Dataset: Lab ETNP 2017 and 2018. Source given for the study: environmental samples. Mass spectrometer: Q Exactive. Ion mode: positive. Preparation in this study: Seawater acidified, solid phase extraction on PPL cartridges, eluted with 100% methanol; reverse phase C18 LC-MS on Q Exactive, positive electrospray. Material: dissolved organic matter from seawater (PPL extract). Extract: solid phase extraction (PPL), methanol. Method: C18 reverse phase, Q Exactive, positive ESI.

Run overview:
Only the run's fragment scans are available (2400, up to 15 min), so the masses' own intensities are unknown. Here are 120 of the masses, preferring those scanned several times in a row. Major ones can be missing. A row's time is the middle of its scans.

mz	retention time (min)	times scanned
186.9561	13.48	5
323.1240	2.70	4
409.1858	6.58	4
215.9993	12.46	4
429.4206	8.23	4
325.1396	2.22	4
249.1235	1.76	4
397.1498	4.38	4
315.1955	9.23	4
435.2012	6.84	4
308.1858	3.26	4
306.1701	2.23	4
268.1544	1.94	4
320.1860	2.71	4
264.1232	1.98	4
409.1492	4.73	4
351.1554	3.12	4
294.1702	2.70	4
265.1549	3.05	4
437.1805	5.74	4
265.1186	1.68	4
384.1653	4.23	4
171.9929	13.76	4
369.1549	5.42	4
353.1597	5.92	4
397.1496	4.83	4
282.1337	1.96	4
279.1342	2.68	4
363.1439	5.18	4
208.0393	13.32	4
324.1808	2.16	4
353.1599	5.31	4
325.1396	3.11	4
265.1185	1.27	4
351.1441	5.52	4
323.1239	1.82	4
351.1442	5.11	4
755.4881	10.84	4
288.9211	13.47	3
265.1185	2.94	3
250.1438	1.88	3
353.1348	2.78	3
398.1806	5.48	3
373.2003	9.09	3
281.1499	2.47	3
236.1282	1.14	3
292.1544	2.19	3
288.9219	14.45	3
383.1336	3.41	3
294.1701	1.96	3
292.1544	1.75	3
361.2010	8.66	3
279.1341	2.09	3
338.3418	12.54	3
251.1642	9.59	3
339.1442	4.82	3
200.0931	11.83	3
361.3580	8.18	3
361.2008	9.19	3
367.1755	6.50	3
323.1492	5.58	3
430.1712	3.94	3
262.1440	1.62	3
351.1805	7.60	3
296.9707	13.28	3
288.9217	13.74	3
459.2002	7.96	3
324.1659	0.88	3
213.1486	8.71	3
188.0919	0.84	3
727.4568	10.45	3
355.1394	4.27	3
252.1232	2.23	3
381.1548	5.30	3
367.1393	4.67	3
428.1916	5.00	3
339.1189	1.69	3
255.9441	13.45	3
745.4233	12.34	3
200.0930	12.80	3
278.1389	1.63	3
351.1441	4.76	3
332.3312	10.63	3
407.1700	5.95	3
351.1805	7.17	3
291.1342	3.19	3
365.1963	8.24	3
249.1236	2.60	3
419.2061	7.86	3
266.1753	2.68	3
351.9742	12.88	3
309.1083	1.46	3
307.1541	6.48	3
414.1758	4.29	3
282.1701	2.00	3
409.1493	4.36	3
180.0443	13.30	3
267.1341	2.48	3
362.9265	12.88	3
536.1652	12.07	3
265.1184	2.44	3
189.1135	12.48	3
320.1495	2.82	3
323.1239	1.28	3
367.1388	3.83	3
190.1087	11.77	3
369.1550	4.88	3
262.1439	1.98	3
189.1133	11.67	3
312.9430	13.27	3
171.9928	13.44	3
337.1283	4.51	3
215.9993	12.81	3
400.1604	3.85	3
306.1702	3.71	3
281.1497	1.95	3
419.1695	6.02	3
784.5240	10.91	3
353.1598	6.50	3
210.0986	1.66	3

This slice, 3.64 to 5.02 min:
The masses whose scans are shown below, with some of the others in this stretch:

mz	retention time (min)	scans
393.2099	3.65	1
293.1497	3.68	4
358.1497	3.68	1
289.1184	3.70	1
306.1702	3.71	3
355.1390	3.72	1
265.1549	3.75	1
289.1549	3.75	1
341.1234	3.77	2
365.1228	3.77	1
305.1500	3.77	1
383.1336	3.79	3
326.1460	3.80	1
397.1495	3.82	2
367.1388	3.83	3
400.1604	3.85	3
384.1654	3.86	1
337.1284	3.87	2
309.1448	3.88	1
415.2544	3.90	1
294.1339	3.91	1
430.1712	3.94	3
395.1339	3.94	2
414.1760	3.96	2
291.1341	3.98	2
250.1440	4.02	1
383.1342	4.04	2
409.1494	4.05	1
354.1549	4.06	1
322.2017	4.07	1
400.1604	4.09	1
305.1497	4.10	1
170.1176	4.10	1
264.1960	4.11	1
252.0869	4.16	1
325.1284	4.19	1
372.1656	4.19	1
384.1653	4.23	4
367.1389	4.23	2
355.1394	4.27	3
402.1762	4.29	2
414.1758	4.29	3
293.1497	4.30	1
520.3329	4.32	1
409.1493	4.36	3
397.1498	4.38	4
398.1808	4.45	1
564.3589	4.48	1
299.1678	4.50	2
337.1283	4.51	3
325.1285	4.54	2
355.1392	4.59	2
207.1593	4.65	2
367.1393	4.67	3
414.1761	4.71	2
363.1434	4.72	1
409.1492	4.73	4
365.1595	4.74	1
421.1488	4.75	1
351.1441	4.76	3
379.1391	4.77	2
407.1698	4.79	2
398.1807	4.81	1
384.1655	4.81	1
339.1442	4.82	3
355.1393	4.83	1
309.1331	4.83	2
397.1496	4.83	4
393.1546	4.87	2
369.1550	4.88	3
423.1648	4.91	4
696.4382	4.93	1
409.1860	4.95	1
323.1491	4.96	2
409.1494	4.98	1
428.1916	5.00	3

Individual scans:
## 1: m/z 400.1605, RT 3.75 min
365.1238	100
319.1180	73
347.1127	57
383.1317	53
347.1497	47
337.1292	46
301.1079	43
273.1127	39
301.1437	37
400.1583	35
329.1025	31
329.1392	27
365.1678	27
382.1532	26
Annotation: The ion is C18H26NO9+.
Annotated peaks:
  273.1127 C16H17O4+
  301.1079 C17H17O5+
  319.1180 C17H19O6+
  329.1025 C18H17O6+
  337.1292 C17H21O7+ (CH5NO2 lost)
  347.1127 C18H19O7+ (2 H2O + NH3 lost)
  365.1238 C18H21O8+ (H2O + NH3 lost)
  400.1583 C18H26NO9+ (precursor)

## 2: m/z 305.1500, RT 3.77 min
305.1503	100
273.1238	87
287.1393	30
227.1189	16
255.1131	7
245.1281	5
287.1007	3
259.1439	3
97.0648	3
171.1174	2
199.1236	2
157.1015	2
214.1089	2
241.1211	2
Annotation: The ion is C16H21N2O4+.
Annotated peaks:
  227.1189 C14H15N2O+ (C2H6O3 lost)
  245.1281 C14H17N2O2+ (C2H4O2 lost)
  255.1131 C15H15N2O2+
  273.1238 C15H17N2O3+ (CH4O lost)
  287.1393 C16H19N2O3+ (H2O lost)
  305.1503 C16H21N2O4+ (precursor)

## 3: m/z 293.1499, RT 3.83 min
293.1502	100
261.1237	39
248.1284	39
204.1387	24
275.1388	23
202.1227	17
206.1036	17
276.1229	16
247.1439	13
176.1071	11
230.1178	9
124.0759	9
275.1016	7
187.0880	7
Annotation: The ion is C15H21N2O4+.
Annotated peaks:
  124.0759 C7H10NO+
  176.1071 C11H14NO+
  202.1227 C13H16NO+ (C2H5NO3 lost)
  204.1387 C13H18NO+ (C2H3NO3 lost)
  230.1178 C14H16NO2+ (CH5NO2 lost)
  247.1439 C14H19N2O2+ (CH2O2 lost)
  248.1284 C14H18NO3+ (CH3NO lost)
  261.1237 C14H17N2O3+ (CH4O lost)
  275.1388 C15H19N2O3+ (H2O lost)
  276.1229 C15H18NO4+ (NH3 lost)
  293.1502 C15H21N2O4+ (precursor)

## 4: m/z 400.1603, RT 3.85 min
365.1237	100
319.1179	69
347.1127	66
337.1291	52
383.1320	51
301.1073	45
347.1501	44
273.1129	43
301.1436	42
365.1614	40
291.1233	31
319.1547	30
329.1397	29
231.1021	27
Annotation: The ion is C18H26NO9+.
Annotated peaks:
  231.1021 C14H15O3+
  273.1129 C16H17O4+
  291.1233 C16H19O5+
  301.1073 C17H17O5+
  319.1179 C17H19O6+
  337.1291 C17H21O7+ (CH5NO2 lost)
  347.1127 C18H19O7+ (2 H2O + NH3 lost)
  365.1237 C18H21O8+ (H2O + NH3 lost)

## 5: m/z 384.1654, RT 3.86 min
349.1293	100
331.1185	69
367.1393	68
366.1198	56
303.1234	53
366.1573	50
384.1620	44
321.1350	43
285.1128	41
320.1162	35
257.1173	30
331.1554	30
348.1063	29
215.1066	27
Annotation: Likely formula C18H22O8 ([M+NH4]+, ion C18H26NO8+).
Annotated peaks:
  215.1066 C14H15O2+
  257.1173 C16H17O3+
  285.1128 C17H17O4+
  303.1234 C17H19O5+
  331.1185 C18H19O6+ (2 H2O + NH3 lost)
  349.1293 C18H21O7+ (H2O + NH3 lost)
  367.1393 C18H23O8+ (NH3 lost)
  384.1620 C18H26NO8+ (precursor)

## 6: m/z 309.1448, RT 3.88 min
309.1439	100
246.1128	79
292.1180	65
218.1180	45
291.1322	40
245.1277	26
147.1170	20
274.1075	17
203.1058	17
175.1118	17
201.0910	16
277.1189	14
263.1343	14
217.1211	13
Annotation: The ion is C15H21N2O5+.
Annotated peaks:
  147.1170 C11H15+
  175.1118 C12H15O+
  201.0910 C13H13O2+
  218.1180 C13H16NO2+ (C2H5NO3 lost)
  245.1277 C14H17N2O2+ (CH2O2 + H2O lost)
  246.1128 C14H16NO3+ (CH5NO2 lost)
  274.1075 C15H16NO4+ (H2O + NH3 lost)
  277.1189 C14H17N2O4+ (CH4O lost)
  292.1180 C15H18NO5+ (NH3 lost)
  309.1439 C15H21N2O5+ (precursor)

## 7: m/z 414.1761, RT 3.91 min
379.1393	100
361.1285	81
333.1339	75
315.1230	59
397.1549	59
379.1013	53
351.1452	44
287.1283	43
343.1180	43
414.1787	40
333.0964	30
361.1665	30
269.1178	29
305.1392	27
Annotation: Likely formula C19H24O9 ([M+NH4]+, ion C19H28NO9+).
Annotated peaks:
  269.1178 C17H17O3+
  287.1283 C17H19O4+
  305.1392 C17H21O5+
  315.1230 C18H19O5+
  333.0964 C17H17O7+
  333.1339 C18H21O6+
  343.1180 C19H19O6+
  351.1452 C18H23O7+ (CH5NO2 lost)
  361.1285 C19H21O7+ (2 H2O + NH3 lost)
  379.1393 C19H23O8+ (H2O + NH3 lost)
  414.1787 C19H28NO9+ (precursor)

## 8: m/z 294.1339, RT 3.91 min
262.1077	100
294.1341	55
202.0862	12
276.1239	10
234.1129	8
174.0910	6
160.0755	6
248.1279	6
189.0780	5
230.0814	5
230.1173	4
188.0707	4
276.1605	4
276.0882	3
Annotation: Likely formula C15H19NO5 ([M+H]+, ion C15H20NO5+).
Annotated peaks:
  160.0755 C10H10NO+
  174.0910 C11H12NO+
  202.0862 C12H12NO2+ (C3H8O3 lost)
  230.0814 C13H12NO3+
  234.1129 C13H16NO3+ (C2H4O2 lost)
  248.1279 C14H18NO3+ (CH2O2 lost)
  262.1077 C14H16NO4+ (CH4O lost)
  276.1239 C15H18NO4+ (H2O lost)
  294.1341 C15H20NO5+ (precursor)

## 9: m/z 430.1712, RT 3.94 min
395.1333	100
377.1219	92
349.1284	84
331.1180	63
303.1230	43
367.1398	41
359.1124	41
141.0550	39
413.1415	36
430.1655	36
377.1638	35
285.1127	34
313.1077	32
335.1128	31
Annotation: Likely formula C19H24O10 ([M+NH4]+, ion C19H28NO10+).
Annotated peaks:
  141.0550 C7H9O3+
  285.1127 C17H17O4+
  303.1230 C17H19O5+
  313.1077 C18H17O5+
  331.1180 C18H19O6+
  335.1128 C17H19O7+
  349.1284 C18H21O7+
  359.1124 C19H19O7+
  367.1398 C18H23O8+ (CH5NO2 lost)
  395.1333 C19H23O9+ (H2O + NH3 lost)

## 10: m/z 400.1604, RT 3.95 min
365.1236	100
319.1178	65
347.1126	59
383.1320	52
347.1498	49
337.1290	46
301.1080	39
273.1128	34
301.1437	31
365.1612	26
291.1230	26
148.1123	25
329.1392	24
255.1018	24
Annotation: The ion is C18H26NO9+.
Annotated peaks:
  255.1018 C16H15O3+
  273.1128 C16H17O4+
  291.1230 C16H19O5+
  301.1080 C17H17O5+
  319.1178 C17H19O6+
  337.1290 C17H21O7+ (CH5NO2 lost)
  347.1126 C18H19O7+ (2 H2O + NH3 lost)
  365.1236 C18H21O8+ (H2O + NH3 lost)

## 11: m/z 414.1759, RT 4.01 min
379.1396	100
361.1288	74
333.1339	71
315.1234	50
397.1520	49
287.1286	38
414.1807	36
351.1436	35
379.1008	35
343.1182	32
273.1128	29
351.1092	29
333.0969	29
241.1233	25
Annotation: Likely formula C19H24O9 ([M+NH4]+, ion C19H28NO9+).
Annotated peaks:
  241.1233 C16H17O2+
  273.1128 C16H17O4+
  287.1286 C17H19O4+
  315.1234 C18H19O5+
  333.0969 C17H17O7+
  333.1339 C18H21O6+
  343.1182 C19H19O6+
  351.1436 C18H23O7+ (CH5NO2 lost)
  361.1288 C19H21O7+ (2 H2O + NH3 lost)
  379.1396 C19H23O8+ (H2O + NH3 lost)
  414.1807 C19H28NO9+ (precursor)

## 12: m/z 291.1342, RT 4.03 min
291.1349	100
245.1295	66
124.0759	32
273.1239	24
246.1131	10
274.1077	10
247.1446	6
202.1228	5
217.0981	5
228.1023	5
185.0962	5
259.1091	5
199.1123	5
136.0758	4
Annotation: The ion is C15H19N2O4+.
Annotated peaks:
  124.0759 C7H10NO+
  136.0758 C8H10NO+
  185.0962 C13H13O+
  199.1123 C14H15O+ (CH4N2O3 lost)
  202.1228 C13H16NO+ (C2H3NO3 lost)
  217.0981 C12H13N2O2+ (C3H6O2 lost)
  228.1023 C14H14NO2+ (CH5NO2 lost)
  245.1295 C14H17N2O2+ (CH2O2 lost)
  246.1131 C14H16NO3+ (CH3NO lost)
  247.1446 C14H19N2O2+ (CO2 lost)
  273.1239 C15H17N2O3+ (H2O lost)
  274.1077 C15H16NO4+ (NH3 lost)
  291.1349 C15H19N2O4+ (precursor)

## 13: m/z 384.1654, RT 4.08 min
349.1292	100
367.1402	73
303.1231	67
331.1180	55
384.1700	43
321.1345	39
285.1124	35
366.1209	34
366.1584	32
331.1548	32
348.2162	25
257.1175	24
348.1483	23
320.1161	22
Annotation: Likely formula C18H22O8 ([M+NH4]+, ion C18H26NO8+).
Annotated peaks:
  257.1175 C16H17O3+
  285.1124 C17H17O4+
  303.1231 C17H19O5+
  321.1345 C17H21O6+ (CH5NO2 lost)
  331.1180 C18H19O6+ (2 H2O + NH3 lost)
  349.1292 C18H21O7+ (H2O + NH3 lost)
  367.1402 C18H23O8+ (NH3 lost)
  384.1700 C18H26NO8+ (precursor)

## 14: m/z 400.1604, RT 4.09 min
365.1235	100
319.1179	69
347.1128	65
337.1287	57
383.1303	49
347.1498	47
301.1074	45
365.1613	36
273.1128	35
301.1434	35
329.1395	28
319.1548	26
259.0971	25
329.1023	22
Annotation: The ion is C18H26NO9+.
Annotated peaks:
  259.0971 C15H15O4+
  273.1128 C16H17O4+
  301.1074 C17H17O5+
  319.1179 C17H19O6+
  329.1023 C18H17O6+
  337.1287 C17H21O7+ (CH5NO2 lost)
  347.1128 C18H19O7+ (2 H2O + NH3 lost)
  365.1235 C18H21O8+ (H2O + NH3 lost)

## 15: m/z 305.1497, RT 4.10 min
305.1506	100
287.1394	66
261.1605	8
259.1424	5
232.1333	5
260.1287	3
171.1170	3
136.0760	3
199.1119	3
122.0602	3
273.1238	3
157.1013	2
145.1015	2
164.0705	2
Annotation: The ion is C16H21N2O4+.
Annotated peaks:
  136.0760 C8H10NO+
  171.1170 C13H15+
  199.1119 C14H15O+
  232.1333 C14H18NO2+ (C2H3NO2 lost)
  260.1287 C15H18NO3+ (CH3NO lost)
  261.1605 C15H21N2O2+ (CO2 lost)
  287.1394 C16H19N2O3+ (H2O lost)
  305.1506 C16H21N2O4+ (precursor)

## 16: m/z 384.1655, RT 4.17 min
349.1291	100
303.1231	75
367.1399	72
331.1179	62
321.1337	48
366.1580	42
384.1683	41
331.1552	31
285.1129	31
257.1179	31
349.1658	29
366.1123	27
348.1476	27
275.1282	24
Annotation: Likely formula C18H22O8 ([M+NH4]+, ion C18H26NO8+).
Annotated peaks:
  257.1179 C16H17O3+
  275.1282 C16H19O4+
  285.1129 C17H17O4+
  303.1231 C17H19O5+
  321.1337 C17H21O6+ (CH5NO2 lost)
  331.1179 C18H19O6+ (2 H2O + NH3 lost)
  349.1291 C18H21O7+ (H2O + NH3 lost)
  367.1399 C18H23O8+ (NH3 lost)
  384.1683 C18H26NO8+ (precursor)

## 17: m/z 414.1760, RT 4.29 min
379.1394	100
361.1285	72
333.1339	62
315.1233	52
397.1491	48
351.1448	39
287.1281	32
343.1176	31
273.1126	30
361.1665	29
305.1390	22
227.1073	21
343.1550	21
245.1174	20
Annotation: Likely formula C19H24O9 ([M+NH4]+, ion C19H28NO9+).
Annotated peaks:
  227.1073 C15H15O2+
  245.1174 C15H17O3+
  273.1126 C16H17O4+
  287.1281 C17H19O4+
  305.1390 C17H21O5+
  315.1233 C18H19O5+
  333.1339 C18H21O6+
  343.1176 C19H19O6+
  351.1448 C18H23O7+ (CH5NO2 lost)
  361.1285 C19H21O7+ (2 H2O + NH3 lost)
  379.1394 C19H23O8+ (H2O + NH3 lost)
  397.1491 C19H25O9+ (NH3 lost)

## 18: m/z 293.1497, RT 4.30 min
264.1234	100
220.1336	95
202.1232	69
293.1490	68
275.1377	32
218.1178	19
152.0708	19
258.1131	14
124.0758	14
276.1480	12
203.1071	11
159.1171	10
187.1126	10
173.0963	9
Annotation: Likely formula C15H20N2O4 ([M+H]+, ion C15H21N2O4+).
Annotated peaks:
  124.0758 C7H10NO+
  152.0708 C8H10NO2+
  159.1171 C12H15+
  173.0963 C12H13O+
  187.1126 C13H15O+
  202.1232 C13H16NO+ (C2H5NO3 lost)
  203.1071 C13H15O2+ (C2H6N2O2 lost)
  218.1178 C13H16NO2+ (C2H5NO2 lost)
  220.1336 C13H18NO2+ (C2H3NO2 lost)
  258.1131 C15H16NO3+ (H2O + NH3 lost)
  264.1234 C14H18NO4+ (CH3N lost)
  276.1480 C15H20N2O3+•
  293.1490 C15H21N2O4+ (precursor)

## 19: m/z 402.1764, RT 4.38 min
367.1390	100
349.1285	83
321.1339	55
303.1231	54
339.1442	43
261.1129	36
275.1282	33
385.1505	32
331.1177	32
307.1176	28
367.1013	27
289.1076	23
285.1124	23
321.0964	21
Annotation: Likely formula C18H24O9 ([M+NH4]+, ion C18H28NO9+).
Annotated peaks:
  261.1129 C15H17O4+
  275.1282 C16H19O4+
  285.1124 C17H17O4+
  289.1076 C16H17O5+
  303.1231 C17H19O5+
  307.1176 C16H19O6+
  321.0964 C16H17O7+
  321.1339 C17H21O6+
  331.1177 C18H19O6+
  339.1442 C17H23O7+ (CH5NO2 lost)
  349.1285 C18H21O7+ (2 H2O + NH3 lost)
  367.1390 C18H23O8+ (H2O + NH3 lost)
  385.1505 C18H25O9+ (NH3 lost)

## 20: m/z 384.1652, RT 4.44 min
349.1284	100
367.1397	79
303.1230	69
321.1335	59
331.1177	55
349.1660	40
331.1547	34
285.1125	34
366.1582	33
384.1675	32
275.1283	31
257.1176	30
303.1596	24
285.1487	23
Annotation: Likely formula C18H22O8 ([M+NH4]+, ion C18H26NO8+).
Annotated peaks:
  257.1176 C16H17O3+
  275.1283 C16H19O4+
  285.1125 C17H17O4+
  303.1230 C17H19O5+
  321.1335 C17H21O6+ (CH5NO2 lost)
  331.1177 C18H19O6+ (2 H2O + NH3 lost)
  349.1284 C18H21O7+ (H2O + NH3 lost)
  367.1397 C18H23O8+ (NH3 lost)
  384.1675 C18H26NO8+ (precursor)

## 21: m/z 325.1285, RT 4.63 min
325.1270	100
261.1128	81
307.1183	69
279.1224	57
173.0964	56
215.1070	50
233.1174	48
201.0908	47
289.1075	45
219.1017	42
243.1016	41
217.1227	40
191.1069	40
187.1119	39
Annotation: Likely formula C16H20O7 ([M+H]+, ion C16H21O7+).
Annotated peaks:
  173.0964 C12H13O+
  187.1119 C13H15O+
  191.1069 C12H15O2+
  201.0908 C13H13O2+
  215.1070 C14H15O2+
  217.1227 C14H17O2+
  219.1017 C13H15O3+
  233.1174 C14H17O3+ (C2H4O4 lost)
  243.1016 C15H15O3+
  261.1128 C15H17O4+ (CH2O2 + H2O lost)
  279.1224 C15H19O5+ (CH2O2 lost)
  289.1075 C16H17O5+ (2 H2O lost)
  307.1183 C16H19O6+ (H2O lost)
  325.1270 C16H21O7+ (precursor)

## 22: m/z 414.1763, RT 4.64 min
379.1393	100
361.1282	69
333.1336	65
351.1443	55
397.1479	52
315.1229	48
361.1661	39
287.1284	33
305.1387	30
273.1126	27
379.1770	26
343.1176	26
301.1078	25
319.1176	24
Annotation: Likely formula C19H24O9 ([M+NH4]+, ion C19H28NO9+).
Annotated peaks:
  273.1126 C16H17O4+
  287.1284 C17H19O4+
  301.1078 C17H17O5+
  305.1387 C17H21O5+
  315.1229 C18H19O5+
  319.1176 C17H19O6+
  333.1336 C18H21O6+
  343.1176 C19H19O6+
  351.1443 C18H23O7+ (CH5NO2 lost)
  361.1282 C19H21O7+ (2 H2O + NH3 lost)
  379.1393 C19H23O8+ (H2O + NH3 lost)

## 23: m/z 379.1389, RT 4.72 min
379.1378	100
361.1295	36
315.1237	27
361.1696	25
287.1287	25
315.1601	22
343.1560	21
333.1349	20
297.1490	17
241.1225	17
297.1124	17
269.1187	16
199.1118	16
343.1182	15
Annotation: The ion is C19H23O8+.
Annotated peaks:
  199.1118 C14H15O+
  241.1225 C16H17O2+
  287.1287 C17H19O4+ (C2H4O4 lost)
  297.1124 C18H17O4+
  315.1237 C18H19O5+ (CH2O2 + H2O lost)
  343.1182 C19H19O6+ (2 H2O lost)
  361.1295 C19H21O7+ (H2O lost)
  379.1378 C19H23O8+ (precursor)

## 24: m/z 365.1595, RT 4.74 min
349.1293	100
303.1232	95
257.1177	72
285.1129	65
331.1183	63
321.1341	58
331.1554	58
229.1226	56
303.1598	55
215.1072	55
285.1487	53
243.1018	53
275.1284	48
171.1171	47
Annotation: The ion is C19H25O7+.
Annotated peaks:
  171.1171 C13H15+
  215.1072 C14H15O2+
  229.1226 C15H17O2+
  243.1018 C15H15O3+
  257.1177 C16H17O3+
  275.1284 C16H19O4+ (C3H6O3 lost)
  285.1129 C17H17O4+
  285.1487 C18H21O3+ (CH4O4 lost)
  303.1232 C17H19O5+ (C2H6O2 lost)
  303.1598 C18H23O4+ (CH2O3 lost)
  321.1341 C17H21O6+ (C2H4O lost)
  331.1183 C18H19O6+
  349.1293 C18H21O7+ (CH4 lost)

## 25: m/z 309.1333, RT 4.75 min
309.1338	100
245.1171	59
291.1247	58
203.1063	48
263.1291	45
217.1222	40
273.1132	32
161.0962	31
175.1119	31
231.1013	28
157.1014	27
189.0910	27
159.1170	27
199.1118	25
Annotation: Likely formula C16H20O6 ([M+H]+, ion C16H21O6+).
Annotated peaks:
  157.1014 C12H13+
  159.1170 C12H15+
  161.0962 C11H13O+
  175.1119 C12H15O+
  189.0910 C12H13O2+
  199.1118 C14H15O+
  203.1063 C13H15O2+
  217.1222 C14H17O2+ (C2H4O4 lost)
  231.1013 C14H15O3+ (C2H6O3 lost)
  245.1171 C15H17O3+ (CH2O2 + H2O lost)
  273.1132 C16H17O4+ (2 H2O lost)
  309.1338 C16H21O6+ (precursor)

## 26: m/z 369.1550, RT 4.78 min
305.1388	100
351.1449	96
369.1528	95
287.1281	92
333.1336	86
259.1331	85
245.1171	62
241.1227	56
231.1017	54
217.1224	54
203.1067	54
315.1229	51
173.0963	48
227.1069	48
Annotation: Likely formula C18H24O8 ([M+H]+, ion C18H25O8+).
Annotated peaks:
  173.0963 C12H13O+
  203.1067 C13H15O2+
  217.1224 C14H17O2+
  227.1069 C15H15O2+
  231.1017 C14H15O3+
  241.1227 C16H17O2+
  245.1171 C15H17O3+
  259.1331 C16H19O3+
  287.1281 C17H19O4+
  305.1388 C17H21O5+ (CH2O2 + H2O lost)
  315.1229 C18H19O5+ (3 H2O lost)
  333.1336 C18H21O6+ (2 H2O lost)
  351.1449 C18H23O7+ (H2O lost)
  369.1528 C18H25O8+ (precursor)

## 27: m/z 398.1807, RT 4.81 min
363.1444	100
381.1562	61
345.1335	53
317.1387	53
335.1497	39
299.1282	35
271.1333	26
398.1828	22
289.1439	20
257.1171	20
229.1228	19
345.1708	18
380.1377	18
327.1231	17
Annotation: Likely formula C19H24O8 ([M+NH4]+, ion C19H28NO8+).
Annotated peaks:
  229.1228 C15H17O2+
  257.1171 C16H17O3+
  271.1333 C17H19O3+
  289.1439 C17H21O4+
  299.1282 C18H19O4+
  317.1387 C18H21O5+
  327.1231 C19H19O5+
  335.1497 C18H23O6+ (CH5NO2 lost)
  345.1335 C19H21O6+ (2 H2O + NH3 lost)
  363.1444 C19H23O7+ (H2O + NH3 lost)
  398.1828 C19H28NO8+ (precursor)

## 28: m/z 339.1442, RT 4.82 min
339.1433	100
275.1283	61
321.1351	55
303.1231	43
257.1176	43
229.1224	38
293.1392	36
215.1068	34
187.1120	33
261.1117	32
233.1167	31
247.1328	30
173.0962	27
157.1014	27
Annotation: Likely formula C17H22O7 ([M+H]+, ion C17H23O7+).
Annotated peaks:
  157.1014 C12H13+
  173.0962 C12H13O+
  187.1120 C13H15O+
  215.1068 C14H15O2+
  229.1224 C15H17O2+
  233.1167 C14H17O3+
  247.1328 C15H19O3+ (C2H4O4 lost)
  257.1176 C16H17O3+
  261.1117 C15H17O4+ (C2H6O3 lost)
  275.1283 C16H19O4+ (CH2O2 + H2O lost)
  293.1392 C16H21O5+ (CH2O2 lost)
  303.1231 C17H19O5+ (2 H2O lost)
  339.1433 C17H23O7+ (precursor)

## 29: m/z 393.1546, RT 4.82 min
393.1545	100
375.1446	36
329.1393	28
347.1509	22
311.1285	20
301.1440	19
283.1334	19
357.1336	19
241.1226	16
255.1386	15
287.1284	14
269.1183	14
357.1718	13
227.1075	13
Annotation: The ion is C20H25O8+.
Annotated peaks:
  227.1075 C15H15O2+
  241.1226 C16H17O2+
  255.1386 C17H19O2+
  269.1183 C17H17O3+
  283.1334 C18H19O3+
  287.1284 C17H19O4+
  301.1440 C18H21O4+ (C2H4O4 lost)
  311.1285 C19H19O4+
  329.1393 C19H21O5+ (CH2O2 + H2O lost)
  357.1336 C20H21O6+ (2 H2O lost)
  375.1446 C20H23O7+ (H2O lost)
  393.1545 C20H25O8+ (precursor)

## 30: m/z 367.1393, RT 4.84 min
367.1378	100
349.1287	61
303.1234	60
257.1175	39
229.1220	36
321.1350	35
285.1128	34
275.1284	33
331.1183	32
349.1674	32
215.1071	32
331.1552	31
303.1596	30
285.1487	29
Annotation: The ion is C18H23O8+.
Annotated peaks:
  215.1071 C14H15O2+
  229.1220 C15H17O2+
  257.1175 C16H17O3+
  275.1284 C16H19O4+ (C2H4O4 lost)
  285.1128 C17H17O4+
  303.1234 C17H19O5+ (CH2O2 + H2O lost)
  331.1183 C18H19O6+ (2 H2O lost)
  349.1287 C18H21O7+ (H2O lost)
  367.1378 C18H23O8+ (precursor)

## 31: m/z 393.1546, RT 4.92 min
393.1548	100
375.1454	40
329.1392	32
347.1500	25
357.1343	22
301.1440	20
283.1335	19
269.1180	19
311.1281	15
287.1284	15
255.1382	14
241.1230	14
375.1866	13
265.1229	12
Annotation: The ion is C20H25O8+.
Annotated peaks:
  241.1230 C16H17O2+
  255.1382 C17H19O2+
  265.1229 C18H17O2+
  269.1180 C17H17O3+
  283.1335 C18H19O3+
  287.1284 C17H19O4+
  301.1440 C18H21O4+ (C2H4O4 lost)
  311.1281 C19H19O4+
  329.1392 C19H21O5+ (CH2O2 + H2O lost)
  347.1500 C19H23O6+ (CH2O2 lost)
  357.1343 C20H21O6+ (2 H2O lost)
  375.1454 C20H23O7+ (H2O lost)
  393.1548 C20H25O8+ (precursor)

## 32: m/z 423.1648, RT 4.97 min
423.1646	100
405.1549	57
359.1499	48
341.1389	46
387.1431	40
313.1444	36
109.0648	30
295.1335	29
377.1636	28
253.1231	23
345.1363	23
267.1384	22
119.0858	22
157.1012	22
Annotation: Likely formula C21H26O9 ([M+H]+, ion C21H27O9+). Class: Prenol lipids.
Annotated peaks:
  109.0648 C7H9O+
  119.0858 C9H11+
  157.1012 C12H13+
  253.1231 C17H17O2+
  267.1384 C18H19O2+
  295.1335 C19H19O3+
  313.1444 C19H21O4+
  341.1389 C20H21O5+
  359.1499 C20H23O6+ (CH2O2 + H2O lost)
  387.1431 C21H23O7+ (2 H2O lost)
  405.1549 C21H25O8+ (H2O lost)
  423.1646 C21H27O9+ (precursor)

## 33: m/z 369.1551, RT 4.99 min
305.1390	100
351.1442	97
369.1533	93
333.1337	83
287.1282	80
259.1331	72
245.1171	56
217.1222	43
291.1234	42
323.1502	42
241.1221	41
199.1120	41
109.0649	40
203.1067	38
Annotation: Likely formula C18H24O8 ([M+H]+, ion C18H25O8+).
Annotated peaks:
  109.0649 C7H9O+
  199.1120 C14H15O+
  203.1067 C13H15O2+
  217.1222 C14H17O2+
  241.1221 C16H17O2+
  245.1171 C15H17O3+
  259.1331 C16H19O3+
  287.1282 C17H19O4+
  291.1234 C16H19O5+ (C2H6O3 lost)
  305.1390 C17H21O5+ (CH2O2 + H2O lost)
  323.1502 C17H23O6+ (CH2O2 lost)
  333.1337 C18H21O6+ (2 H2O lost)
  351.1442 C18H23O7+ (H2O lost)
  369.1533 C18H25O8+ (precursor)

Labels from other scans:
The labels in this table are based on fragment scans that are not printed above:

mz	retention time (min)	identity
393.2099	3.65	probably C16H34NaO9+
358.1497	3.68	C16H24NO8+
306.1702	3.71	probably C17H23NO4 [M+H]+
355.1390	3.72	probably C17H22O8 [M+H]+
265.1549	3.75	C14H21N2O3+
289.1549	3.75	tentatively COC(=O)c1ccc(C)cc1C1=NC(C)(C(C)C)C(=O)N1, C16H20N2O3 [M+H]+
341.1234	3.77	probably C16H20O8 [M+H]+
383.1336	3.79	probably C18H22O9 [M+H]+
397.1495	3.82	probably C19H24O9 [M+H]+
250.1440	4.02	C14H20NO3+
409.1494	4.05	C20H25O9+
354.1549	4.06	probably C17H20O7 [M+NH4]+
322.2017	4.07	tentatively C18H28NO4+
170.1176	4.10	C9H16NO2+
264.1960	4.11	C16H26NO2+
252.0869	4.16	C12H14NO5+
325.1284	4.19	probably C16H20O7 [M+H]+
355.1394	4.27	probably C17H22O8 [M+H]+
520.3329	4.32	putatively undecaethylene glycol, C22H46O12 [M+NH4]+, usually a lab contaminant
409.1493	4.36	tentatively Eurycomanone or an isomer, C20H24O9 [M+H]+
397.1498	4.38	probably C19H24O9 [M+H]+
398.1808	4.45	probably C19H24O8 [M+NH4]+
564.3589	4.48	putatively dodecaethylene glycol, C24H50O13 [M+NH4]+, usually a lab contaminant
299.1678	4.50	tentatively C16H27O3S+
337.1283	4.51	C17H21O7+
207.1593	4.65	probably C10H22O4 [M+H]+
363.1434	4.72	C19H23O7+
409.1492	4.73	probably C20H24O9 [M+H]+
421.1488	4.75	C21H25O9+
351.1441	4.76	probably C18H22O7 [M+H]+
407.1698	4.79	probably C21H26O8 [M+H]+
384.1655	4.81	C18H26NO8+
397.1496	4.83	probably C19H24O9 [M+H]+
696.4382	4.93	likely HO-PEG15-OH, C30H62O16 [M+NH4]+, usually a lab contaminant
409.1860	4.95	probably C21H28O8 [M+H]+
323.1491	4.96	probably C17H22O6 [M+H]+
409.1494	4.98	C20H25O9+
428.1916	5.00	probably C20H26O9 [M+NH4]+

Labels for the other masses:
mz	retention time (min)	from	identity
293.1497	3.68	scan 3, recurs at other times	C15H21N2O4+ (perhaps background, or a peak's tail)
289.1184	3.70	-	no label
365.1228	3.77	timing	probably [M+H-H2O]+ of the molecule that gives 383.1336 (C18H22O9)
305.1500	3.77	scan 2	C16H21N2O4+
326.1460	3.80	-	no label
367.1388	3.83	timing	probably [M+H]+ of the molecule that gives 384.1654 (C18H22O8)
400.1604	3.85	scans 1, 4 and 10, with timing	probably [M+NH4]+ of the molecule that gives 383.1336 (C18H22O9)
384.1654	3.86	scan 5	probably C18H22O8 [M+NH4]+
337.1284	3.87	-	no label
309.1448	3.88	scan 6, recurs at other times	C15H21N2O5+ (perhaps background, or a peak's tail)
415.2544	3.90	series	probably a PEG-type polymer or detergent, in a series 44.026 Da apart in neutral mass
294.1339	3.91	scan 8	probably C15H19NO5 [M+H]+
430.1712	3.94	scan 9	probably C19H24O10 [M+NH4]+
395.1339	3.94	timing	probably [M+H-H2O]+ of the molecule that gives 430.1712 (C19H24O10)
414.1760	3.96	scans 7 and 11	probably C19H24O9 [M+NH4]+
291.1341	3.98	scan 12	C15H19N2O4+
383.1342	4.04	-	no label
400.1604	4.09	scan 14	C18H26NO9+
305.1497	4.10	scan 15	C16H21N2O4+
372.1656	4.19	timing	probably [M+NH4]+ of the molecule that gives 355.1394 (C17H22O8)
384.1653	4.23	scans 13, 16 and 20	probably C18H22O8 [M+NH4]+
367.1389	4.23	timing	probably [M+H-H2O]+ of the molecule that gives 402.1762 (C18H24O9)
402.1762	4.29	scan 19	probably C18H24O9 [M+NH4]+
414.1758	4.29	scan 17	probably C19H24O9 [M+NH4]+
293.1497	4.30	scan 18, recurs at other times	probably C15H20N2O4 [M+H]+ (perhaps background, or a peak's tail)
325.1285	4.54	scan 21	probably C16H20O7 [M+H]+
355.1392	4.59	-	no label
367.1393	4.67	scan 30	C18H23O8+
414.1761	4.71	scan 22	probably C19H24O9 [M+NH4]+
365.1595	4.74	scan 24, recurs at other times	C19H25O7+ (perhaps background, or a peak's tail)
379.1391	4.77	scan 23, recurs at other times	C19H23O8+ (perhaps background, or a peak's tail)
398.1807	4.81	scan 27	probably C19H24O8 [M+NH4]+
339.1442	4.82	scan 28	probably C17H22O7 [M+H]+
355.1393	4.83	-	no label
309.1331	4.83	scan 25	probably C16H20O6 [M+H]+
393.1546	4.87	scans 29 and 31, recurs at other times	C20H25O8+ (perhaps background, or a peak's tail)
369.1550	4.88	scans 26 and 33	probably C18H24O8 [M+H]+
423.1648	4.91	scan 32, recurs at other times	probably C21H26O9 [M+H]+ (perhaps background, or a peak's tail)

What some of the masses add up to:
- At 3.79 min, 3 masses probably come from one molecule, C18H22O9: 383.1336 [M+H]+, 400.1604 [M+NH4]+ and 365.1228 [M+H-H2O]+.
- At 3.86 min, 2 masses probably come from one molecule, C18H22O8: 384.1654 [M+NH4]+ and 367.1388 [M+H]+.
- At 3.94 min, 2 masses probably come from one molecule, C19H24O10: 430.1712 [M+NH4]+ and 395.1339 [M+H-H2O]+.
- At 4.27 min, 2 masses probably come from one molecule, C17H22O8: 355.1394 [M+H]+ and 372.1656 [M+NH4]+.
- At 4.29 min, 2 masses probably come from one molecule, C18H24O9: 402.1762 [M+NH4]+ and 367.1389 [M+H-H2O]+.